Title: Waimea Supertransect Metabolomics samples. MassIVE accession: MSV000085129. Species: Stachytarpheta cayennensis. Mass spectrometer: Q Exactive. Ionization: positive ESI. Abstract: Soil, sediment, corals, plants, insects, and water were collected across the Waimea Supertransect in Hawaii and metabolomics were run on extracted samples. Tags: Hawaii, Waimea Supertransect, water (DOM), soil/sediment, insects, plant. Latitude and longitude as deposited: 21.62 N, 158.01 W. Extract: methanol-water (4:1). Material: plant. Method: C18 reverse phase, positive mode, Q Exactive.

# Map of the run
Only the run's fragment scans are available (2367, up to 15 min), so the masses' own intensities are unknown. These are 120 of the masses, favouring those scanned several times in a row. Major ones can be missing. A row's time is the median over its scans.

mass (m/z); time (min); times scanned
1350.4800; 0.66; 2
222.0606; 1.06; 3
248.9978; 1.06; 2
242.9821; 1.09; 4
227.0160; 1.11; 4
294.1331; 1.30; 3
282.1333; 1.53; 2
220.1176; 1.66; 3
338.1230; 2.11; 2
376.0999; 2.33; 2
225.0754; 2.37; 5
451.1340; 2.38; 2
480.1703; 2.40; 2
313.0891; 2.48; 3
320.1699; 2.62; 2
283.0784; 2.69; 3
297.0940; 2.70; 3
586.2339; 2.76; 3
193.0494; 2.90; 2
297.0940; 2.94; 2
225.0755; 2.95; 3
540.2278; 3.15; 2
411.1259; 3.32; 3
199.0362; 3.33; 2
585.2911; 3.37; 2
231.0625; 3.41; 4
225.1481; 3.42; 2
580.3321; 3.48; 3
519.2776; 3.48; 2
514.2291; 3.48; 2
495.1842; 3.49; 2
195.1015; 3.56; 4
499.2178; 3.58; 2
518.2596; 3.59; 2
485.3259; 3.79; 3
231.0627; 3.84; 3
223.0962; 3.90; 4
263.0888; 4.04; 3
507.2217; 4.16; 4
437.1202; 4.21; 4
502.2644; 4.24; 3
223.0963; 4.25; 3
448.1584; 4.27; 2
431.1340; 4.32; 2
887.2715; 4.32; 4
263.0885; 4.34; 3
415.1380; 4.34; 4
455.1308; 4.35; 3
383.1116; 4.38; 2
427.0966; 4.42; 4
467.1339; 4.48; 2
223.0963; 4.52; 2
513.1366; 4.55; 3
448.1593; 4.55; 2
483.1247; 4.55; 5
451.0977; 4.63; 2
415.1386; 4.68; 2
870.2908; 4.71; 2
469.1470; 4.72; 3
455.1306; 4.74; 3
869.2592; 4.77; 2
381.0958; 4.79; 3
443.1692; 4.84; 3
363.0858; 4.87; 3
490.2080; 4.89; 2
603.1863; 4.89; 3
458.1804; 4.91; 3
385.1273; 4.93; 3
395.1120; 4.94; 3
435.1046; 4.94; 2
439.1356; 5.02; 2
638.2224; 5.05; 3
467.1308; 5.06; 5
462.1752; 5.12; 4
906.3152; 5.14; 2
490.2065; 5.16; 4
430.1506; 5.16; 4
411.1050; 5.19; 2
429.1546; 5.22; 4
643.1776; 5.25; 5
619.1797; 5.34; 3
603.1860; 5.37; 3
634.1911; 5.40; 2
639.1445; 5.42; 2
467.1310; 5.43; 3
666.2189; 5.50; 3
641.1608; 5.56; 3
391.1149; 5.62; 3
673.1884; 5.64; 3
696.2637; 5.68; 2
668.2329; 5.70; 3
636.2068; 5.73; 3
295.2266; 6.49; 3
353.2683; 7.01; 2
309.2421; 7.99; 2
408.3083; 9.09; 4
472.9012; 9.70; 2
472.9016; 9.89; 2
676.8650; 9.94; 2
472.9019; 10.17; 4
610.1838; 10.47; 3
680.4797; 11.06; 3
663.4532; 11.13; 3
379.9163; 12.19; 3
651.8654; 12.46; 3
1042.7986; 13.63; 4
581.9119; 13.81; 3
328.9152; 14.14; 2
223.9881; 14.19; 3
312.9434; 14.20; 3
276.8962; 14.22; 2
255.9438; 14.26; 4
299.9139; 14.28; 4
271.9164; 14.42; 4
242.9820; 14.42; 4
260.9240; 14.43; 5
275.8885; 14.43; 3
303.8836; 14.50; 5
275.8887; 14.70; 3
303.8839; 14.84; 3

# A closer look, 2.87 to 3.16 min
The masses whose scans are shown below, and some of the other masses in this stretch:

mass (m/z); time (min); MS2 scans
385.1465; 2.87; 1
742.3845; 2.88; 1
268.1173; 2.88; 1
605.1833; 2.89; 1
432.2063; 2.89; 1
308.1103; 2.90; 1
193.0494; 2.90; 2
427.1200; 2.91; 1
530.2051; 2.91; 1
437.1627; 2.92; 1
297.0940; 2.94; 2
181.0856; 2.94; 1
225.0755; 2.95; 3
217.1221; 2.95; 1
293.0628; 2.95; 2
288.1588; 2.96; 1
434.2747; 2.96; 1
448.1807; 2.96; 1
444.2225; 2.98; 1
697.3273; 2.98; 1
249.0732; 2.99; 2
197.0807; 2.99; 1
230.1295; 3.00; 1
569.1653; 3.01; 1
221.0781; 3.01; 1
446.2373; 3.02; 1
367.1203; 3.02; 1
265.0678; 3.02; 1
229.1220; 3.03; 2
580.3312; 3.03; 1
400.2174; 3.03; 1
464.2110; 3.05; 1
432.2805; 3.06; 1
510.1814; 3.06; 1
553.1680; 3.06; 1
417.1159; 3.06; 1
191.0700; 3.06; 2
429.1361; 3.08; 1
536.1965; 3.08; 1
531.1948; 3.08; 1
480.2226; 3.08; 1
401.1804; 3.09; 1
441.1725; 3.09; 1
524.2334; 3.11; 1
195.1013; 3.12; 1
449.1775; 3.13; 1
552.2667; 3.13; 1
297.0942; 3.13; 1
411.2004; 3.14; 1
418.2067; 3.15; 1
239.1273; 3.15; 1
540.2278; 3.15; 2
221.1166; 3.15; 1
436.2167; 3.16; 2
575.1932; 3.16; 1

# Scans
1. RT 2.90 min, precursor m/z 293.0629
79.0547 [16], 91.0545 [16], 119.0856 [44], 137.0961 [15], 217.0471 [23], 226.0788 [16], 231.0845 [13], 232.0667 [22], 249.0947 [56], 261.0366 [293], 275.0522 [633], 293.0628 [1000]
C12H14NaO7+; most likely C12H14O7 as [M+Na]+. No structure assigned.
Annotated peaks:
m/z 119.0856 C9H11+
m/z 261.0366 C11H10NaO6+
m/z 275.0522 C12H12NaO6+
m/z 293.0628 C12H14NaO7+ precursor

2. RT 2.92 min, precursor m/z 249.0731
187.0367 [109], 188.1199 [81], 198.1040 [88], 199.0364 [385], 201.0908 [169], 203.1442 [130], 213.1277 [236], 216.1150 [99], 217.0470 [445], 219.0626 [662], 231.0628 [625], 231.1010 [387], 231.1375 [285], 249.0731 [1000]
[M+Na]+ of C11H14O5; best candidate, uncertain: Genipin, COC(=O)C1=COC(O)C2C(CO)=CCC12.
Structure candidates for C11H14O5 [M+Na]+, most likely first:
Genipin, COC(=O)C1=COC(O)C2C(CO)=CCC12 52%
COCC1=COC(O)C2C1=CC(O)C21CO1 (in silico) 3%
not listed 45%
Annotated peaks:
m/z 187.0367 C9H8NaO3+
m/z 217.0470 C10H10NaO4+
m/z 219.0626 C10H12NaO4+
m/z 231.0628 C11H12NaO4+
m/z 249.0731 C11H14NaO5+ precursor

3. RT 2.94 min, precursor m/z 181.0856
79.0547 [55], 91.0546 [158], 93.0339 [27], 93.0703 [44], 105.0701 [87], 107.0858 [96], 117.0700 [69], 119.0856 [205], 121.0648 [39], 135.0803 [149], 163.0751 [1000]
C10H13O3+; most likely C10H12O3 as [M+H]+. No structure assigned.
Annotated peaks:
m/z 79.0547 C6H7+
m/z 91.0546 C7H7+
m/z 93.0703 C7H9+
m/z 105.0701 C8H9+
m/z 107.0858 C8H11+
m/z 117.0700 C9H9+
m/z 119.0856 C9H11+
m/z 135.0803 C9H11O+
m/z 163.0751 C10H11O2+

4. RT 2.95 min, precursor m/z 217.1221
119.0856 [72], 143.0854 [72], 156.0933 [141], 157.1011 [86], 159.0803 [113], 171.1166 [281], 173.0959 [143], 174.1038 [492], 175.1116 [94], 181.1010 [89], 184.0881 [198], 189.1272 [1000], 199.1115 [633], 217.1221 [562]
Composition C14H17O2+; not identified further.
Annotated peaks:
m/z 119.0856 C9H11+
m/z 143.0854 C11H11+
m/z 156.0933 C12H12+•
m/z 157.1011 C12H13+
m/z 159.0803 C11H11O+
m/z 171.1166 C13H15+
m/z 173.0959 C12H13O+
m/z 174.1038 C12H14O+•
m/z 175.1116 C12H15O+
m/z 181.1010 C14H13+
m/z 184.0881 C13H12O+•
m/z 189.1272 C13H17O+
m/z 199.1115 C14H15O+
m/z 217.1221 C14H17O2+ precursor

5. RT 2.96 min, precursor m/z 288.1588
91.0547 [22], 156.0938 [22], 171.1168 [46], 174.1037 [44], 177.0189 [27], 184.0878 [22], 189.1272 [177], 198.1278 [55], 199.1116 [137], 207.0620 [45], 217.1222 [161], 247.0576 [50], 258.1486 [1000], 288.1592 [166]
Composition C17H22NO3+; not identified further.
Annotated peaks:
m/z 171.1168 C13H15+
m/z 189.1272 C13H17O+
m/z 198.1278 C14H16N+
m/z 199.1116 C14H15O+
m/z 217.1222 C14H17O2+
m/z 258.1486 C16H20NO2+
m/z 288.1592 C17H22NO3+ precursor

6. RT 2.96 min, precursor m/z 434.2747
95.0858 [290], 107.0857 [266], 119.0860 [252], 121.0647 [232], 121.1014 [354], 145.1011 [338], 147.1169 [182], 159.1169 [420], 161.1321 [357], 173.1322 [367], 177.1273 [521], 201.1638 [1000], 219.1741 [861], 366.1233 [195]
C21H40NO8+; most likely C21H36O8 as [M+NH4]+. No structure assigned. Likely class: Prenol lipids.
Annotated peaks:
m/z 95.0858 C7H11+
m/z 107.0857 C8H11+
m/z 119.0860 C9H11+
m/z 121.0647 C8H9O+
m/z 121.1014 C9H13+
m/z 145.1011 C11H13+
m/z 147.1169 C11H15+
m/z 159.1169 C12H15+
m/z 161.1321 C12H17+
m/z 173.1322 C13H17+
m/z 177.1273 C12H17O+
m/z 201.1638 C15H21+
m/z 219.1741 C15H23O+

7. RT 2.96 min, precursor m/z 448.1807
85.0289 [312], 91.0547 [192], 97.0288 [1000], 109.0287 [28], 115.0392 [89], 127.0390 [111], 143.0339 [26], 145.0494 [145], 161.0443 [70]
C19H30NO11+; most likely C19H26O11 as [M+NH4]+. No structure assigned. Likely class: Organooxygen compounds.
Annotated peaks:
m/z 85.0289 C4H5O2+
m/z 91.0547 C7H7+
m/z 97.0288 C5H5O2+
m/z 115.0392 C5H7O3+
m/z 127.0390 C6H7O3+
m/z 145.0494 C6H9O4+
m/z 161.0443 C6H9O5+

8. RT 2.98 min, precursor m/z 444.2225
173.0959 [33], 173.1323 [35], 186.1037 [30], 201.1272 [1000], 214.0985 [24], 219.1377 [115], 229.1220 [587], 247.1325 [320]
C21H34NO9+; most likely C21H30O9 as [M+NH4]+. No structure assigned.
Annotated peaks:
m/z 201.1272 C14H17O+
m/z 219.1377 C14H19O2+
m/z 229.1220 C15H17O2+
m/z 247.1325 C15H19O3+

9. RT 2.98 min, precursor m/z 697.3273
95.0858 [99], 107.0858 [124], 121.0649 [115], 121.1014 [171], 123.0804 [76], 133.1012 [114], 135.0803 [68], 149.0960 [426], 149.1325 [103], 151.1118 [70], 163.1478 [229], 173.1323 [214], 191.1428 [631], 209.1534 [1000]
Best ion formula, uncertain: C31H53O17+.
Annotated peaks:
m/z 95.0858 C7H11+
m/z 107.0858 C8H11+
m/z 121.0649 C8H9O+
m/z 121.1014 C9H13+
m/z 123.0804 C8H11O+
m/z 133.1012 C10H13+
m/z 135.0803 C9H11O+
m/z 149.0960 C10H13O+
m/z 149.1325 C11H17+
m/z 151.1118 C10H15O+
m/z 163.1478 C12H19+
m/z 173.1323 C13H17+
m/z 191.1428 C13H19O+
m/z 209.1534 C13H21O2+

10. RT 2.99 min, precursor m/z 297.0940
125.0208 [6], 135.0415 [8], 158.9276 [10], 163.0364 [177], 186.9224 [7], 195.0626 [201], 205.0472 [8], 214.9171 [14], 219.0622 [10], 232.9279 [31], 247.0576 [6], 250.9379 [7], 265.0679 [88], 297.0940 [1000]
C12H18NaO7+; most likely C12H18O7 as [M+Na]+. No structure assigned.
Annotated peaks:
m/z 135.0415 C6H8NaO2+
m/z 163.0364 C7H8NaO3+
m/z 195.0626 C8H12NaO4+
m/z 219.0622 C10H12NaO4+
m/z 265.0679 C11H14NaO6+
m/z 297.0940 C12H18NaO7+ precursor

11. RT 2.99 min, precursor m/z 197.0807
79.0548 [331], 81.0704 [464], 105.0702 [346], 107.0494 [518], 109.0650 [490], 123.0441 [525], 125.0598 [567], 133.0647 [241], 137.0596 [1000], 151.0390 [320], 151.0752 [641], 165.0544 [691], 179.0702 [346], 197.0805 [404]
Composition C10H13O4+; not identified further.
Annotated peaks:
m/z 79.0548 C6H7+
m/z 81.0704 C6H9+
m/z 105.0702 C8H9+
m/z 107.0494 C7H7O+
m/z 109.0650 C7H9O+
m/z 123.0441 C7H7O2+
m/z 125.0598 C7H9O2+
m/z 133.0647 C9H9O+
m/z 137.0596 C8H9O2+
m/z 151.0390 C8H7O3+
m/z 151.0752 C9H11O2+
m/z 165.0544 C9H9O3+
m/z 179.0702 C10H11O3+
m/z 197.0805 C10H13O4+ precursor

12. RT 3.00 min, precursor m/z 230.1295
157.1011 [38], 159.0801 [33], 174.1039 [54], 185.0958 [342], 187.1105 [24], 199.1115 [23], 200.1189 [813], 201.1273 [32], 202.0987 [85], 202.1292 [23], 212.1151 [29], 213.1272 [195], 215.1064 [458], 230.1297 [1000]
C13H16N3O+; most likely C13H15N3O as [M+H]+. No structure assigned.
Annotated peaks:
m/z 157.1011 C12H13+
m/z 159.0801 C11H11O+
m/z 200.1189 C12H14N3+
m/z 202.0987 C11H12N3O+
m/z 213.1272 C13H15N3+•
m/z 215.1064 C12H13N3O+•
m/z 230.1297 C13H16N3O+ precursor

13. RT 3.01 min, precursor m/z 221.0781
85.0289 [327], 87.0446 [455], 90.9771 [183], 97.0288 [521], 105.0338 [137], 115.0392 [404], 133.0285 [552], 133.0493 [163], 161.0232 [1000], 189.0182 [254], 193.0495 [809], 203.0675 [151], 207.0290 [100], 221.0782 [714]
C10H14NaO4+; most likely C10H14O4 as [M+Na]+. No structure assigned. A better scan would help confirm this.
Annotated peaks:
m/z 85.0289 C4H5O2+
m/z 87.0446 C4H7O2+
m/z 97.0288 C5H5O2+
m/z 105.0338 C7H5O+
m/z 115.0392 C5H7O3+
m/z 133.0285 C8H5O2+
m/z 133.0493 C5H9O4+
m/z 203.0675 C10H12NaO3+
m/z 221.0782 C10H14NaO4+ precursor

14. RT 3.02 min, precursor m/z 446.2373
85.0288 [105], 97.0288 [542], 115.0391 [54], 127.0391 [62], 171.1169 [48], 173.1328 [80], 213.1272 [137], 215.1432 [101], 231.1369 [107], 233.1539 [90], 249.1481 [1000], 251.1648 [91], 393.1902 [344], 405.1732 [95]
Best ion formula, uncertain: C21H36NO9+.
Annotated peaks:
m/z 85.0288 C4H5O2+
m/z 97.0288 C5H5O2+
m/z 115.0391 C5H7O3+
m/z 127.0391 C6H7O3+
m/z 171.1169 C13H15+
m/z 173.1328 C13H17+
m/z 213.1272 C15H17O+
m/z 215.1432 C15H19O+
m/z 233.1539 C15H21O2+
m/z 249.1481 C15H21O3+
m/z 251.1648 C15H23O3+
m/z 393.1902 C21H29O7+

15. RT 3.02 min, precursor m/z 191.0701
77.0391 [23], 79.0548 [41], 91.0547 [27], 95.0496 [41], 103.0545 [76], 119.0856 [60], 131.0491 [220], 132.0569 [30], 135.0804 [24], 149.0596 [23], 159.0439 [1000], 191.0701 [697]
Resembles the [M+H-H2O]+ spectrum of Sinapyl alcohol (COc1cc(C=CCO)cc(OC)c1O, m/z 193.0859); the precursor differs by -H2. 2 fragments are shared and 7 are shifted. That gives C11H11O3+. The link is tentative.
Annotated peaks:
m/z 77.0391 C6H5+
m/z 79.0548 C6H7+
m/z 91.0547 C7H7+
m/z 95.0496 C6H7O+
m/z 103.0545 C8H7+
m/z 119.0856 C9H11+
m/z 131.0491 C9H7O+
m/z 135.0804 C9H11O+
m/z 149.0596 C9H9O2+
m/z 159.0439 C10H7O2+
m/z 191.0701 C11H11O3+ precursor

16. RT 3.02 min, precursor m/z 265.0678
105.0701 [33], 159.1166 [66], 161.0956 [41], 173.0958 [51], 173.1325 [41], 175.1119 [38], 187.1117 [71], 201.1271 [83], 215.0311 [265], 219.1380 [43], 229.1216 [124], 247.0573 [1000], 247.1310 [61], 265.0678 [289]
C11H14NaO6+; most likely C11H14O6 as [M+Na]+. No structure assigned. A better scan would help confirm this.
Structure candidates for C11H14O6 [M+Na]+, most likely first:
COC(=O)C1=COC(O)C2C(C)=CC(O)C12O 8%
COC(=O)C1=COC(O)C2C(CO)=CCC12O (in silico) 4%
not listed 88%
Annotated peaks:
m/z 247.0573 C11H12NaO5+
m/z 265.0678 C11H14NaO6+ precursor

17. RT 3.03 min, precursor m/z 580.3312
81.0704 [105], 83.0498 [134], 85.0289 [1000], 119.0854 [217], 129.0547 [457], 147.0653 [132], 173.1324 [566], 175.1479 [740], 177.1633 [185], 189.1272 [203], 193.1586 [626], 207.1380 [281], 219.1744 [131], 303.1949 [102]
C27H50NO12+; most likely C27H46O12 as [M+NH4]+. No structure assigned.
Annotated peaks:
m/z 81.0704 C6H9+
m/z 83.0498 C5H7O+
m/z 85.0289 C4H5O2+
m/z 119.0854 C9H11+
m/z 129.0547 C6H9O3+
m/z 147.0653 C6H11O4+
m/z 173.1324 C13H17+
m/z 175.1479 C13H19+
m/z 177.1633 C13H21+
m/z 189.1272 C13H17O+
m/z 193.1586 C13H21O+
m/z 207.1380 C13H19O2+
m/z 219.1744 C15H23O+
m/z 303.1949 C19H27O3+

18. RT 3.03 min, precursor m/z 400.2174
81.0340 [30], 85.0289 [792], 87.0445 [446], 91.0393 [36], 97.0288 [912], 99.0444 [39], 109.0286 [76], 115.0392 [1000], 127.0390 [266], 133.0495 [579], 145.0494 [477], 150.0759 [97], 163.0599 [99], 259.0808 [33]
C16H34NO10+; most likely C16H30O10 as [M+NH4]+. No structure assigned. Likely class: Fatty Acyls.
Structure candidates for C16H30O10 [M+NH4]+, most likely first:
CC(C)CCOC1OC(COC2OCC(O)C(O)C2O)C(O)C(O)C1O 13%
CCCCCOC1OC(COC2OCC(O)C(O)C2O)C(O)C(O)C1O (in silico) 7%
not listed 80%
Annotated peaks:
m/z 85.0289 C4H5O2+
m/z 87.0445 C4H7O2+
m/z 97.0288 C5H5O2+
m/z 109.0286 C6H5O2+
m/z 115.0392 C5H7O3+
m/z 127.0390 C6H7O3+
m/z 133.0495 C5H9O4+
m/z 145.0494 C6H9O4+
m/z 150.0759 C5H12NO4+
m/z 163.0599 C6H11O5+

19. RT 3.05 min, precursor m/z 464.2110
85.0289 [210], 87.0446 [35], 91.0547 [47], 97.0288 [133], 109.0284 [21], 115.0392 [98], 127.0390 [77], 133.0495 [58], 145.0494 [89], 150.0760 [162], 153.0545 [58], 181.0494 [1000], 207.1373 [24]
C20H34NO11+; most likely C20H30O11 as [M+NH4]+. No structure assigned.
Annotated peaks:
m/z 85.0289 C4H5O2+
m/z 91.0547 C7H7+
m/z 97.0288 C5H5O2+
m/z 115.0392 C5H7O3+
m/z 127.0390 C6H7O3+
m/z 133.0495 C5H9O4+
m/z 145.0494 C6H9O4+
m/z 150.0760 C5H12NO4+
m/z 153.0545 C8H9O3+
m/z 181.0494 C9H9O4+

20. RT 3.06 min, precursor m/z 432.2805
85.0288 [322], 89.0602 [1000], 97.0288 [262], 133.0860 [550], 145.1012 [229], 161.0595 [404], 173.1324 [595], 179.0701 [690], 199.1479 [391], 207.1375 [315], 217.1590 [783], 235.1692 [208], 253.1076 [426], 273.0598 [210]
Best ion formula, uncertain: C18H42NO10+. A better scan would help confirm this.
Annotated peaks:
m/z 85.0288 C4H5O2+
m/z 89.0602 C4H9O2+
m/z 97.0288 C5H5O2+
m/z 133.0860 C6H13O3+
m/z 145.1012 C11H13+
m/z 161.0595 C10H9O2+
m/z 173.1324 C13H17+
m/z 179.0701 C10H11O3+
m/z 199.1479 C15H19+
m/z 207.1375 C13H19O2+
m/z 217.1590 C15H21O+
m/z 235.1692 C15H23O2+

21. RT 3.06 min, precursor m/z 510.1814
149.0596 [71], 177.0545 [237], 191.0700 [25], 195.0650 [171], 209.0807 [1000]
Composition C20H32NO14+; not identified further.
Annotated peaks:
m/z 149.0596 C9H9O2+
m/z 177.0545 C10H9O3+
m/z 195.0650 C10H11O4+
m/z 209.0807 C11H13O4+

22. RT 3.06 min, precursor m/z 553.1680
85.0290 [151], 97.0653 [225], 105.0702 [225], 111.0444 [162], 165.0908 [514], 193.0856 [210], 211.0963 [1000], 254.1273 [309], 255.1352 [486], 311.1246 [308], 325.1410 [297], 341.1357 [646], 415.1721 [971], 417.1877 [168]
Candidate ion formulas, none certain: C27H30NaO11+ 0.30. Low-mass fragments fit 111.0444 C6H7O2+, 105.0702 C8H9+, 97.0653 C6H9O+, 85.0290 C4H5O2+.

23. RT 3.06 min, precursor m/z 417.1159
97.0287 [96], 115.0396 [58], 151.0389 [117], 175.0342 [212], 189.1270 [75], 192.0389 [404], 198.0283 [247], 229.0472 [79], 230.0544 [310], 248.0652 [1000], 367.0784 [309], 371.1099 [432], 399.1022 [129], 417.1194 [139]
C19H22NaO9+; most likely C19H22O9 as [M+Na]+. No structure assigned.
Annotated peaks:
m/z 97.0287 C5H5O2+
m/z 115.0396 C5H7O3+
m/z 151.0389 C8H7O3+
m/z 189.1270 C13H17O+
m/z 192.0389 C8H9NaO4+•
m/z 198.0283 C10H7NaO3+•
m/z 229.0472 C11H10NaO4+
m/z 230.0544 C11H11NaO4+•
m/z 248.0652 C11H13NaO5+•
m/z 371.1099 C18H20NaO7+
m/z 417.1194 C19H22NaO9+ precursor

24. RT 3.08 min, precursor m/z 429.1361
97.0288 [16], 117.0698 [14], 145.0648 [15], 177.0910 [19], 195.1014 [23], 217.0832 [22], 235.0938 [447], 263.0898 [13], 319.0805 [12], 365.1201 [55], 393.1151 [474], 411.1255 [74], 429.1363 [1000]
C17H26NaO11+; most likely C17H26O11 as [M+Na]+. No structure assigned. A better scan would help confirm this.
Annotated peaks:
m/z 195.1014 C11H15O3+
m/z 217.0832 C11H14NaO3+
m/z 235.0938 C11H16NaO4+
m/z 365.1201 C16H22NaO8+
m/z 411.1255 C17H24NaO10+
m/z 429.1363 C17H26NaO11+ precursor

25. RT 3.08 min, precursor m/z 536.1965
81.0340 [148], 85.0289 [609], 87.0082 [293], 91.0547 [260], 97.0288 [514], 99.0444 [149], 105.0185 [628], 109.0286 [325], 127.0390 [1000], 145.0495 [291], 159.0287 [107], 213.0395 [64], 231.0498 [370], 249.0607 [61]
C22H34NO14+; most likely C22H30O14 as [M+NH4]+. No structure assigned. Likely class: Organooxygen compounds.
Annotated peaks:
m/z 81.0340 C5H5O+
m/z 85.0289 C4H5O2+
m/z 87.0082 C3H3O3+
m/z 91.0547 C7H7+
m/z 97.0288 C5H5O2+
m/z 99.0444 C5H7O2+
m/z 105.0185 C3H5O4+
m/z 109.0286 C6H5O2+
m/z 127.0390 C6H7O3+
m/z 145.0495 C6H9O4+
m/z 159.0287 C6H7O5+
m/z 213.0395 C9H9O6+
m/z 231.0498 C9H11O7+
m/z 249.0607 C9H13O8+

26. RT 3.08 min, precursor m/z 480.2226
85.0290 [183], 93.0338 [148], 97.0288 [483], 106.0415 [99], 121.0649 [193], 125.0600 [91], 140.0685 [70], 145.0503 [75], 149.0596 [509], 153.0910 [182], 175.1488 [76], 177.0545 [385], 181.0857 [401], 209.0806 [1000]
Best ion formula, uncertain: C24H34NO9+.
Annotated peaks:
m/z 85.0290 C4H5O2+
m/z 93.0338 C6H5O+
m/z 97.0288 C5H5O2+
m/z 121.0649 C8H9O+
m/z 125.0600 C7H9O2+
m/z 145.0503 C6H9O4+
m/z 149.0596 C9H9O2+
m/z 153.0910 C9H13O2+
m/z 175.1488 C13H19+
m/z 177.0545 C10H9O3+
m/z 181.0857 C10H13O3+
m/z 209.0806 C11H13O4+

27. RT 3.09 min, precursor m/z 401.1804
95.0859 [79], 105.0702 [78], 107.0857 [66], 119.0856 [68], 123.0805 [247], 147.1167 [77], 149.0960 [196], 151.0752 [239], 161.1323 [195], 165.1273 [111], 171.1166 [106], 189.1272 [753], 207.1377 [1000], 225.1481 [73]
C19H29O9+; most likely C19H28O9 as [M+H]+. No structure assigned.
Annotated peaks:
m/z 95.0859 C7H11+
m/z 105.0702 C8H9+
m/z 107.0857 C8H11+
m/z 119.0856 C9H11+
m/z 123.0805 C8H11O+
m/z 147.1167 C11H15+
m/z 149.0960 C10H13O+
m/z 151.0752 C9H11O2+
m/z 161.1323 C12H17+
m/z 165.1273 C11H17O+
m/z 171.1166 C13H15+
m/z 189.1272 C13H17O+
m/z 207.1377 C13H19O2+
m/z 225.1481 C13H21O3+

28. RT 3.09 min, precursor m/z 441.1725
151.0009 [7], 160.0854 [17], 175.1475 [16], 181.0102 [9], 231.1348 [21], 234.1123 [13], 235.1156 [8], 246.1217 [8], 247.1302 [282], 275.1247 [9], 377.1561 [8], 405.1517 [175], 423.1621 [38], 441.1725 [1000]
Best ion formula, uncertain: C19H30NaO10+.
Annotated peaks:
m/z 175.1475 C13H19+
m/z 247.1302 C13H20NaO3+
m/z 423.1621 C19H28NaO9+
m/z 441.1725 C19H30NaO10+ precursor

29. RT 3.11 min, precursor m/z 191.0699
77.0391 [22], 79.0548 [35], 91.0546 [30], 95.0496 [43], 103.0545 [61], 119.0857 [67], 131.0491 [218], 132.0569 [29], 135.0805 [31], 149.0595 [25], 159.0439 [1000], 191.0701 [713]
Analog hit: IsoFerulic acid | COc1ccc(C=CC(=O)O)cc1O | [M+H-H2O]+ | delta +14.0157 | +CH2. 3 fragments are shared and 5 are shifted. That gives C11H11O3+. The scaffold is a hypothesis.
Annotated peaks:
m/z 103.0545 C8H7+
m/z 119.0857 C9H11+
m/z 131.0491 C9H7O+
m/z 135.0805 C9H11O+
m/z 149.0595 C9H9O2+
m/z 159.0439 C10H7O2+
m/z 191.0701 C11H11O3+ precursor

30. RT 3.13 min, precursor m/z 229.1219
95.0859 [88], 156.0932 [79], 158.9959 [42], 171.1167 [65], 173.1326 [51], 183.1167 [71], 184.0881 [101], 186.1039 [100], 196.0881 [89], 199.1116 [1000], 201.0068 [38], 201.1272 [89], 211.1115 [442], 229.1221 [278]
Composition C15H17O2+; not identified further.
Annotated peaks:
m/z 95.0859 C7H11+
m/z 171.1167 C13H15+
m/z 173.1326 C13H17+
m/z 183.1167 C14H15+
m/z 184.0881 C13H12O+•
m/z 186.1039 C13H14O+•
m/z 199.1116 C14H15O+
m/z 201.1272 C14H17O+
m/z 211.1115 C15H15O+
m/z 229.1221 C15H17O2+ precursor

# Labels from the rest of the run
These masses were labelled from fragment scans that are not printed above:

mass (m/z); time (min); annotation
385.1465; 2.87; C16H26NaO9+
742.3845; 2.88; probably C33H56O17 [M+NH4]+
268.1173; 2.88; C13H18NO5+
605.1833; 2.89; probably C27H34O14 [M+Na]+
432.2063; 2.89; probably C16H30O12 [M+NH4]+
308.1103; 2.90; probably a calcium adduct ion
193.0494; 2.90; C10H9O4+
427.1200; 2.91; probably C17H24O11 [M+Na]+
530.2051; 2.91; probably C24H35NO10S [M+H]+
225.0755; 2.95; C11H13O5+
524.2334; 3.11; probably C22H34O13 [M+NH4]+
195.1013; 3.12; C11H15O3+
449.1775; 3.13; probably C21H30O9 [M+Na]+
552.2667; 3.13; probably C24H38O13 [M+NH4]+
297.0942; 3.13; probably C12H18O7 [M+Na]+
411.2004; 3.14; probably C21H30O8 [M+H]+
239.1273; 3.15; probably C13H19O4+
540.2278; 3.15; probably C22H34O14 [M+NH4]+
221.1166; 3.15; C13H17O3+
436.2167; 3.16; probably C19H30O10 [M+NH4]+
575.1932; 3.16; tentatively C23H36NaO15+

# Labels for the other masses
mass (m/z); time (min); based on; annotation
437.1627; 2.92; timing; probably [M+Na]+ of the molecule that gives 432.2063 (C16H30O12)
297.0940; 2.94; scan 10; probably C12H18O7 [M+Na]+
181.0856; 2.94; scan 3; probably C10H12O3 [M+H]+
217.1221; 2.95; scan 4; C14H17O2+
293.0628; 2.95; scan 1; probably C12H14O7 [M+Na]+
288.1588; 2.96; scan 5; C17H22NO3+
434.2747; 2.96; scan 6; probably C21H36O8 [M+NH4]+
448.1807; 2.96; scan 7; probably C19H26O11 [M+NH4]+
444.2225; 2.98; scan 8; probably C21H30O9 [M+NH4]+
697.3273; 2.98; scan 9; tentatively C31H53O17+
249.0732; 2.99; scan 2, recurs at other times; tentatively Genipin, C11H14O5 [M+Na]+ (perhaps background, or a peak's tail)
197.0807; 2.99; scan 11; C10H13O4+
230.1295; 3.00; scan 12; probably C13H15N3O [M+H]+
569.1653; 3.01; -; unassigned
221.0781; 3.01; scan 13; probably C10H14O4 [M+Na]+
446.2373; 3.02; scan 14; tentatively C21H36NO9+
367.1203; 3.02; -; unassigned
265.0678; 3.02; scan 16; probably C11H14O6 [M+Na]+
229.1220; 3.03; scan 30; C15H17O2+
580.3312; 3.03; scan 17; probably C27H46O12 [M+NH4]+
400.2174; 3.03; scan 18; probably C16H30O10 [M+NH4]+
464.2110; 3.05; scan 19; probably C20H30O11 [M+NH4]+
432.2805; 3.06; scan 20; tentatively C18H42NO10+
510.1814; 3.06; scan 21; C20H32NO14+
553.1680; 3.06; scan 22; unassigned
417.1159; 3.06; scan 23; probably C19H22O9 [M+Na]+
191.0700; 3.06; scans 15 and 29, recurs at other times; C11H11O3+ (perhaps background, or a peak's tail)
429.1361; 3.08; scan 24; probably C17H26O11 [M+Na]+
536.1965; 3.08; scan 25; probably C22H30O14 [M+NH4]+
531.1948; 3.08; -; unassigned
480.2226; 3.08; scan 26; tentatively C24H34NO9+
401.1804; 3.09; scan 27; probably C19H28O9 [M+H]+
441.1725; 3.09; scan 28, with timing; probably [M+Na]+ of the molecule that gives 436.2167 (C19H30O10)
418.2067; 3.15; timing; probably [M+NH4]+ of the molecule that gives 401.1804 (C19H28O9)

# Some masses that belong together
- At 2.89 min, 2 masses probably come from one molecule, C16H30O12: 432.2063 [M+NH4]+ and 437.1627 [M+Na]+.
- At 3.09 min, 2 masses probably come from one molecule, C19H28O9: 401.1804 [M+H]+ and 418.2067 [M+NH4]+.
- At 3.16 min, 2 masses probably come from one molecule, C19H30O10: 436.2167 [M+NH4]+ and 441.1725 [M+Na]+.